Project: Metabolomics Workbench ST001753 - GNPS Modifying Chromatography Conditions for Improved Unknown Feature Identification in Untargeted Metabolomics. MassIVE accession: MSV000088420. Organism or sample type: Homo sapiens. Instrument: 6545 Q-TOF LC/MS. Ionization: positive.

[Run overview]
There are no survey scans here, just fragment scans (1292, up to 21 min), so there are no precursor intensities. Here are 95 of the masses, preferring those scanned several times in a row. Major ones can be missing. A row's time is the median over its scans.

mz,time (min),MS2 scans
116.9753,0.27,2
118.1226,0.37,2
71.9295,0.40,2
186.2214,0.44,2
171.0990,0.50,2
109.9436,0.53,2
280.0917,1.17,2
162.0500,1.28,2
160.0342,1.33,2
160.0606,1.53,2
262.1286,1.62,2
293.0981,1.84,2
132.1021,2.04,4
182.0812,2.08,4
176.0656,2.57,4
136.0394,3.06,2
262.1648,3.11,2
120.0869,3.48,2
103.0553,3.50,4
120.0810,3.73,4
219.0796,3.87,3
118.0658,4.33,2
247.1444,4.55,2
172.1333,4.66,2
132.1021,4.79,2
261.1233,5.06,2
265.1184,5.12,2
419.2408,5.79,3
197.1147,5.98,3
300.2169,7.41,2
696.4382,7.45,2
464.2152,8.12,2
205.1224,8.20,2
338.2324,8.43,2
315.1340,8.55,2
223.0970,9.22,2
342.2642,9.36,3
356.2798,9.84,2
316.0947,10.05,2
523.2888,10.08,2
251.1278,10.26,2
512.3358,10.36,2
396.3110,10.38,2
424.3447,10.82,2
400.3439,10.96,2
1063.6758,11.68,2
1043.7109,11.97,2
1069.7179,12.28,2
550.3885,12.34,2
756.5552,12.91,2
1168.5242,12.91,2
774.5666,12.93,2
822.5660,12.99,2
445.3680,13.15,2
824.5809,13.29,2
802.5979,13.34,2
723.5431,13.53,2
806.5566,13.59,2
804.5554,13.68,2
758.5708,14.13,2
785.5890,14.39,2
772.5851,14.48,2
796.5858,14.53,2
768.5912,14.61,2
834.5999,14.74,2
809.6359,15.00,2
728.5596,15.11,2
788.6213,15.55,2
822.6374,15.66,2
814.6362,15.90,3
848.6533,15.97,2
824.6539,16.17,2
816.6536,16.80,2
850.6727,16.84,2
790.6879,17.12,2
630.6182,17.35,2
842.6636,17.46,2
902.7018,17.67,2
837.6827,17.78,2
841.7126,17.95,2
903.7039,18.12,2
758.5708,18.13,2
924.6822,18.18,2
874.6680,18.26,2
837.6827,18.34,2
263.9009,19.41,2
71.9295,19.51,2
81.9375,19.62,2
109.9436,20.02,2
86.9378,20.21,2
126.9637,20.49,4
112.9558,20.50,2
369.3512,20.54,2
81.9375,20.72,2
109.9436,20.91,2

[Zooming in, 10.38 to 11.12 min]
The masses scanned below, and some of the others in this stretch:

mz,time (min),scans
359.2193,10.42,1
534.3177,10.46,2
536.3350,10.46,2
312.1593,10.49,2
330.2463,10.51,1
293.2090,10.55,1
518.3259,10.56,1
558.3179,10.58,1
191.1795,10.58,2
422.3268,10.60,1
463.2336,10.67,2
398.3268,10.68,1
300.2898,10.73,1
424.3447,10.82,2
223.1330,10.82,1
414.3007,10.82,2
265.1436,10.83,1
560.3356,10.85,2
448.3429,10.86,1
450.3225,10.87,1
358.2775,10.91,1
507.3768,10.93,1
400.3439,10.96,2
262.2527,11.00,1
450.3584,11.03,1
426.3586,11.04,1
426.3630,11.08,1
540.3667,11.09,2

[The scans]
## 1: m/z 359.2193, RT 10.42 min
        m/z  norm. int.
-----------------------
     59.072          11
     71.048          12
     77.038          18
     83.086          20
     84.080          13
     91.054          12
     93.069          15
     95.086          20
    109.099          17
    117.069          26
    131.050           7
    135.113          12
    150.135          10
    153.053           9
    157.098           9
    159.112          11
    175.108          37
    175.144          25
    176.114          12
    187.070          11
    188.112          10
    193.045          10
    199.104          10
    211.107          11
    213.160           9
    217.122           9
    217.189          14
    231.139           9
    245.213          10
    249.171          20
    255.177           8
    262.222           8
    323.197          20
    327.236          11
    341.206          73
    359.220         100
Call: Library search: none. Formula candidates: C17H31N2O6+ 0.23. Precursor loses 2 H2O to 323.197, C6H10O4 to 213.160. Fragments with one fitting formula: 117.069 C9H9+, 95.086 C7H11+, 91.054 C7H7+, 83.086 C6H11+, 77.038 C6H5+.

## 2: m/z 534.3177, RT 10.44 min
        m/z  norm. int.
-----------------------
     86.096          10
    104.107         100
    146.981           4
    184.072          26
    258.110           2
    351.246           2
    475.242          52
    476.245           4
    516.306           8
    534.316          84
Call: A weak lead: LPC 16:0;O, C24H50NO8P, [M+Na]+.
Fragment ions:
  534.316: C24H50NNaO8P+ (precursor)
  516.306: C24H48NNaO7P+ (H2O lost)
  475.242: C21H41NaO8P+ (C3H9N lost)
  146.981: C2H5NaO4P+
  104.107: C5H14NO+
  86.096: C5H12N+

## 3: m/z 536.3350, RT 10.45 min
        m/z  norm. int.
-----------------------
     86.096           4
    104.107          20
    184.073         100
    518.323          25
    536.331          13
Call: Ion C26H51NO8P+, likely [M+H]+ of C26H50NO8P; structure open. Class: Glycerophospholipids.
Fragment ions:
  536.331: C26H51NO8P+ (precursor)
  518.323: C26H49NO7P+ (H2O lost)
  184.073: C5H15NO4P+
  104.107: C5H14NO+

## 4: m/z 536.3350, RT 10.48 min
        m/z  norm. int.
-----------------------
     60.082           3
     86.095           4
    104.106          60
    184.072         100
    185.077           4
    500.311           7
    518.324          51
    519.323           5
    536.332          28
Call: A weak lead: LPC 18:2;O, C26H50NO8P, [M+H]+.
Fragment ions:
  536.332: C26H51NO8P+ (precursor)
  518.324: C26H49NO7P+ (H2O lost)
  500.311: C26H47NO6P+ (2 H2O lost)
  184.072: C5H15NO4P+
  104.106: C5H14NO+

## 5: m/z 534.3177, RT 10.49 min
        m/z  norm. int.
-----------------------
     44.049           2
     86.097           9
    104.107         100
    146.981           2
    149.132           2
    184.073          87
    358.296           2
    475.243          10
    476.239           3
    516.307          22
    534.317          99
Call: Likely the lipid PC 18:2 (C26H48NO8P, [M+H]+).
Fragment ions:
  534.317: C26H49NO8P+ (precursor)
  516.307: C26H47NO7P+ (H2O lost)
  475.243: C23H40O8P+ (C3H9N lost)
  184.073: C5H15NO4P+
  104.107: C5H14NO+
  86.097: C5H12N+

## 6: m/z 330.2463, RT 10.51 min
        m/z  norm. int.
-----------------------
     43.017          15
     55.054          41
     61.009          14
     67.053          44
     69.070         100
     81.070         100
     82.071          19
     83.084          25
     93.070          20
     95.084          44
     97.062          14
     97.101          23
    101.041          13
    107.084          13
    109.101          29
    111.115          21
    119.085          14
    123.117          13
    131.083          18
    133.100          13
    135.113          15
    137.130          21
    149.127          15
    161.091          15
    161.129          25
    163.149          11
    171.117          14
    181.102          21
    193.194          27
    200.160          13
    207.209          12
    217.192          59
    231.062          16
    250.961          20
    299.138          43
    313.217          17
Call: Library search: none. Formula: undetermined. Fragments with one fitting formula: 123.117 C9H15+, 119.085 C9H11+, 109.101 C8H13+, 97.101 C7H13+, 93.070 C7H9+, 81.070 C6H9+, 69.070 C5H9+, 67.053 C5H7+, 55.054 C4H7+, 43.017 C2H3O+.

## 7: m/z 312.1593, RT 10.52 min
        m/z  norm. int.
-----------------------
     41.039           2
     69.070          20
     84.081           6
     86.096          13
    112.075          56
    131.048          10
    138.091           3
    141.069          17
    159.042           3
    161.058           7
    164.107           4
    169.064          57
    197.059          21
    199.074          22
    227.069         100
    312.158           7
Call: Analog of Piperine (O=C(C=CC=Cc1ccc2c(c1)OCO2)N1CCCCC1); mass difference +26.0157, +C2H2. 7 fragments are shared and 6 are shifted. Formula C19H21NO3, [M+H]+. Most simply C2H2 more (two carbons and a double bond), position undetermined. The formula is firmer than the structure.
Fragment ions:
  312.158: C19H22NO3+ (precursor)
  227.069: C14H11O3+ (C5H11N lost)
  199.074: C13H11O2+
  197.059: C13H9O2+
  169.064: C12H9O+
  141.069: C11H9+
  138.091: C8H12NO+
  131.048: C9H7O+
  112.075: C6H10NO+
  86.096: C5H12N+
  84.081: C5H10N+
  69.070: C5H9+
  41.039: C3H5+

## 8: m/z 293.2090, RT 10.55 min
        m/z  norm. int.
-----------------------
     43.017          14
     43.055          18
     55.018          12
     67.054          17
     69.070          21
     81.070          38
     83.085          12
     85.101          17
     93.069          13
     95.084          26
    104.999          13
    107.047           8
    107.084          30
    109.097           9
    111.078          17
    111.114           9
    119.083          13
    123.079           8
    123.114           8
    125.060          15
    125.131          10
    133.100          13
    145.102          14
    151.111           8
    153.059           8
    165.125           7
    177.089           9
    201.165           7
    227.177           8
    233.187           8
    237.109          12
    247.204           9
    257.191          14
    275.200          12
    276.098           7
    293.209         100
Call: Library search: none. Formula: undetermined. Precursor loses CH2O2 to 247.204, C2H4O2 to 233.187. Fragments with one fitting formula: 85.101 C6H13+, 83.085 C6H11+, 81.070 C6H9+, 69.070 C5H9+, 67.054 C5H7+, 55.018 C3H3O+, 43.055 C3H7+, 43.017 C2H3O+.

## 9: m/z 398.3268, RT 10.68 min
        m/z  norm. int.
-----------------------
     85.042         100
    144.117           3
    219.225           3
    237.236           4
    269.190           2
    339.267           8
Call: Ion formula C23H44NO4+; adduct and structure open. A better scan would help confirm this. Much of the strong signal is not assigned to this ion.

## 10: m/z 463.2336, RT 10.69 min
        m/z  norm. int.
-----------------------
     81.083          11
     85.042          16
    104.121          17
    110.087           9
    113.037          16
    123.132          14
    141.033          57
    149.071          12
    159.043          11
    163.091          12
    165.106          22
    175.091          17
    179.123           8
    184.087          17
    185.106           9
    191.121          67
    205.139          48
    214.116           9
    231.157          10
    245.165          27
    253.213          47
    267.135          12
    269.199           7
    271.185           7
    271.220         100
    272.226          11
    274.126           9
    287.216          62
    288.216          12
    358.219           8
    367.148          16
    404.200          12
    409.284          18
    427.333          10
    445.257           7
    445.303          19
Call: Ion formula C25H35O8+; adduct and structure open. A better scan would help confirm this. Much of the strong signal is not assigned to this ion.

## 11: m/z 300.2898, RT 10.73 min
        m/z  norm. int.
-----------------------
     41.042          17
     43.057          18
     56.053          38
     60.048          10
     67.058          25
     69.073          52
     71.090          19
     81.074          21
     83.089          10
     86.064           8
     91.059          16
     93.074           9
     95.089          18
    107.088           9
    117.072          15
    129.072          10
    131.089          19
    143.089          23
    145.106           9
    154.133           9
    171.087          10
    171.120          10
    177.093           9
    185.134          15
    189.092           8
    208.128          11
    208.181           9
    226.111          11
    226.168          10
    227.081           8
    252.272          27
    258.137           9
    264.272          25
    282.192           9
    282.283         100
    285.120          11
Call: Ion formula C18H38NO2+; adduct and structure open. Much of the strong signal is not assigned to this ion.

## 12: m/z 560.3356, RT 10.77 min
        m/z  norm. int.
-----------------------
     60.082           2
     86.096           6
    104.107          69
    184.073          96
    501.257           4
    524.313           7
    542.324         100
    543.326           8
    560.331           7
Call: Likely the lipid LPC 20:4;O (C28H50NO8P, [M+H]+).
Fragment ions:
  560.331: C28H51NO8P+ (precursor)
  542.324: C28H49NO7P+ (H2O lost)
  524.313: C28H47NO6P+ (2 H2O lost)
  184.073: C5H15NO4P+
  104.107: C5H14NO+
  86.096: C5H12N+

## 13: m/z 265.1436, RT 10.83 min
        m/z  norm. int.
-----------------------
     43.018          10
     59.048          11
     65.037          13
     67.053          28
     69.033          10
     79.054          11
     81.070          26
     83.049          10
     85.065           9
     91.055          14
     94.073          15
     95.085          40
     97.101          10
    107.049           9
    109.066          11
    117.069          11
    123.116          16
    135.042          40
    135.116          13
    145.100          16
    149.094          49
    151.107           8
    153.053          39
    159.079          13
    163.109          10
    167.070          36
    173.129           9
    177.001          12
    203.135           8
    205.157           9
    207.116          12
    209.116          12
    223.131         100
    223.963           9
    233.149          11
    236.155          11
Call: Ion formula C15H21O4+; adduct and structure open.
Fragment ions:
  223.131: C13H19O3+ (C2H2O lost)
  209.116: C12H17O3+ (C3H4O lost)
  167.070: C9H11O3+ (C6H10O lost)
  145.100: C11H13+
  135.116: C10H15+
  123.116: C9H15+
  107.049: C7H7O+
  97.101: C7H13+
  95.085: C7H11+
  91.055: C7H7+
  85.065: C5H9O+
  83.049: C5H7O+
  81.070: C6H9+
  79.054: C6H7+
  69.033: C4H5O+
  43.018: C2H3O+

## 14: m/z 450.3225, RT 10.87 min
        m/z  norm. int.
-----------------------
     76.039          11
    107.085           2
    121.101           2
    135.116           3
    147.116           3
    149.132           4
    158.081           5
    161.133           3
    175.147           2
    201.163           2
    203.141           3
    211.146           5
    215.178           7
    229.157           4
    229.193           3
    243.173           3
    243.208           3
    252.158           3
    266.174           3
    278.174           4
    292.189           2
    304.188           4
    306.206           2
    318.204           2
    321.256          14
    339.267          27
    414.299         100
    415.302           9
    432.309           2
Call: Glycoursodeoxycholic acid, CC(CCC(=O)NCC(=O)O)C1CCC2C3C(O)CC4CC(O)CCC4(C)C3CCC12C or a close isomer (C26H43NO5, [M+H]+).
Fragment ions:
  414.299: C26H40NO3+ (2 H2O lost)
  339.267: C24H35O+
  321.256: C24H33+
  278.174: C16H24NO3+
  215.178: C16H23+
  158.081: C7H12NO3+
  149.132: C11H17+
  76.039: C2H6NO2+

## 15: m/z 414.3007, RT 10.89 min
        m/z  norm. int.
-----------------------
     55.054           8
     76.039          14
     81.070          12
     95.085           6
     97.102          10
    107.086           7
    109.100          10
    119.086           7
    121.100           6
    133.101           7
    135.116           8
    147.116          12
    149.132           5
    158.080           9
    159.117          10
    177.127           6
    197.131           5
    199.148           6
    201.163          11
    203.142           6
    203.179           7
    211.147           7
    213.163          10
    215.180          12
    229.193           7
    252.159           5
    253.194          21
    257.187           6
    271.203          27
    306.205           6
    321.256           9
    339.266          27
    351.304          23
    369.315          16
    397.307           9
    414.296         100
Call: Elutes with scan 14, and together they fit one molecule, C26H43NO5, as [M+H]+ there and [M+H-2H2O]+ here. Going by this scan only: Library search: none. Formula: undetermined. Fragments with one fitting formula: 159.117 C12H15+, 149.132 C11H17+, 147.116 C11H15+, 135.116 C10H15+, 133.101 C10H13+, 119.086 C9H11+, 107.086 C8H11+, 97.102 C7H13+, 95.085 C7H11+, 81.070 C6H9+, 76.039 C2H6NO2+, 55.054 C4H7+.

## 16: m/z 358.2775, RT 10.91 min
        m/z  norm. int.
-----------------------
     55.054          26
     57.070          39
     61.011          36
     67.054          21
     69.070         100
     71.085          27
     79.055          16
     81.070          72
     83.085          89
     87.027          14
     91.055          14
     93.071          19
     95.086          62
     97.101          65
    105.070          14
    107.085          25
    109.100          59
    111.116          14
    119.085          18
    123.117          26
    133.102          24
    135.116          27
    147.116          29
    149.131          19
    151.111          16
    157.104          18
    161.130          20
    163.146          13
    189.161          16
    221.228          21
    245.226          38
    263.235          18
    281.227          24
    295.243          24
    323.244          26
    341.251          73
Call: Formula only (level 4): C20H39NO2S, [M+H]+.
Fragment ions:
  341.251: C20H37O2S+ (NH3 lost)
  263.235: C18H31O+
  245.226: C18H29+
  157.104: C9H17S+
  151.111: C10H15O+
  147.116: C11H15+
  135.116: C10H15+
  133.102: C10H13+
  123.117: C9H15+
  119.085: C9H11+
  111.116: C8H15+
  109.100: C8H13+
  107.085: C8H11+
  105.070: C8H9+
  97.101: C7H13+
  95.086: C7H11+
  93.071: C7H9+
  91.055: C7H7+
  87.027: C4H7S+
  83.085: C6H11+
  81.070: C6H9+
  79.055: C6H7+
  71.085: C5H11+
  69.070: C5H9+
  67.054: C5H7+
  61.011: C2H5S+
  57.070: C4H9+
  55.054: C4H7+

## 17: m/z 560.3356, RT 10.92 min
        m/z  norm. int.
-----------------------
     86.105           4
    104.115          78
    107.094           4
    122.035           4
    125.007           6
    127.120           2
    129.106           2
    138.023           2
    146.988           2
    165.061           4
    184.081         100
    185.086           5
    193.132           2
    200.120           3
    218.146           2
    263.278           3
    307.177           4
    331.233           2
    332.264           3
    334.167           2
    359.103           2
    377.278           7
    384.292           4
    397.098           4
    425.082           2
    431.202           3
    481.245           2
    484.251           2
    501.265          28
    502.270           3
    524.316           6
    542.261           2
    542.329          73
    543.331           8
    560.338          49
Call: Best ion formula, uncertain: C28H51NO8P+.

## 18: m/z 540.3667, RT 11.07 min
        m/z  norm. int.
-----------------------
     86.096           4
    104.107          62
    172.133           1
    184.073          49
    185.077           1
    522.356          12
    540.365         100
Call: Ion C26H55NO8P+, likely [M+H]+ of C26H54NO8P; structure open. Class: Glycerophospholipids.
Fragment ions:
  540.365: C26H55NO8P+ (precursor)
  522.356: C26H53NO7P+ (H2O lost)
  184.073: C5H15NO4P+
  104.107: C5H14NO+
  86.096: C5H12N+

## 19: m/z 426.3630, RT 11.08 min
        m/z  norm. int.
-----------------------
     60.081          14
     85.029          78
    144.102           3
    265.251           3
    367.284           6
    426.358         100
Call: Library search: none. Formula: undetermined. Fragments with one fitting formula: 85.029 C4H5O2+, 60.081 C3H10N+.

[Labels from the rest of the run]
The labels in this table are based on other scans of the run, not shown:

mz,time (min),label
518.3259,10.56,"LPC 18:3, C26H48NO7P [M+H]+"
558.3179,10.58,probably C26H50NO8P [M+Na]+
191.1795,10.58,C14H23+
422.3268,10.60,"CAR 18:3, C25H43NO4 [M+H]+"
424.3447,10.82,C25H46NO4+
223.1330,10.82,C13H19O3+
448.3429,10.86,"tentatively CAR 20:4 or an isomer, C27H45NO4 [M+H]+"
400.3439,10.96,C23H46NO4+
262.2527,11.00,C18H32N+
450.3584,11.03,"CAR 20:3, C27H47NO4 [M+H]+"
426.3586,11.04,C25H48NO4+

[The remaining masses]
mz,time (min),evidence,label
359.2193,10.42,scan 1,unknown
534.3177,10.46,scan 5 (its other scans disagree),"likely PC 18:2, C26H48NO8P [M+H]+"
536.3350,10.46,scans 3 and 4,"tentatively LPC 18:2;O, C26H50NO8P [M+H]+"
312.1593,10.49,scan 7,probably C19H21NO3 [M+H]+
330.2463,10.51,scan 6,unknown
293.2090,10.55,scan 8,unknown
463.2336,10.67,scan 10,probably C25H35O8+ (the spectrum may be mixed)
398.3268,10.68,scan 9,probably C23H44NO4+ (the spectrum may be mixed)
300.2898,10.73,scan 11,probably C18H38NO2+ (the spectrum may be mixed)
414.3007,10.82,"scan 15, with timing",probably [M+H-2H2O]+ of the molecule that gives 450.3225 (Glycoursodeoxycholic acid or an isomer)
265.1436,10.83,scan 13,C15H21O4+
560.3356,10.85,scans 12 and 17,"likely LPC 20:4;O, C28H50NO8P [M+H]+"
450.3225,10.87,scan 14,"Glycoursodeoxycholic acid or an isomer, C26H43NO5 [M+H]+"
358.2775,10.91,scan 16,probably C20H39NO2S [M+H]+
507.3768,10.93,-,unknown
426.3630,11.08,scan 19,unknown
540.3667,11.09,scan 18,probably C26H54NO8P [M+H]+

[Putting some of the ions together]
- At 10.87 min, 2 masses probably come from one molecule, Glycoursodeoxycholic acid or an isomer (C26H43NO5): 450.3225 [M+H]+ and 414.3007 [M+H-2H2O]+.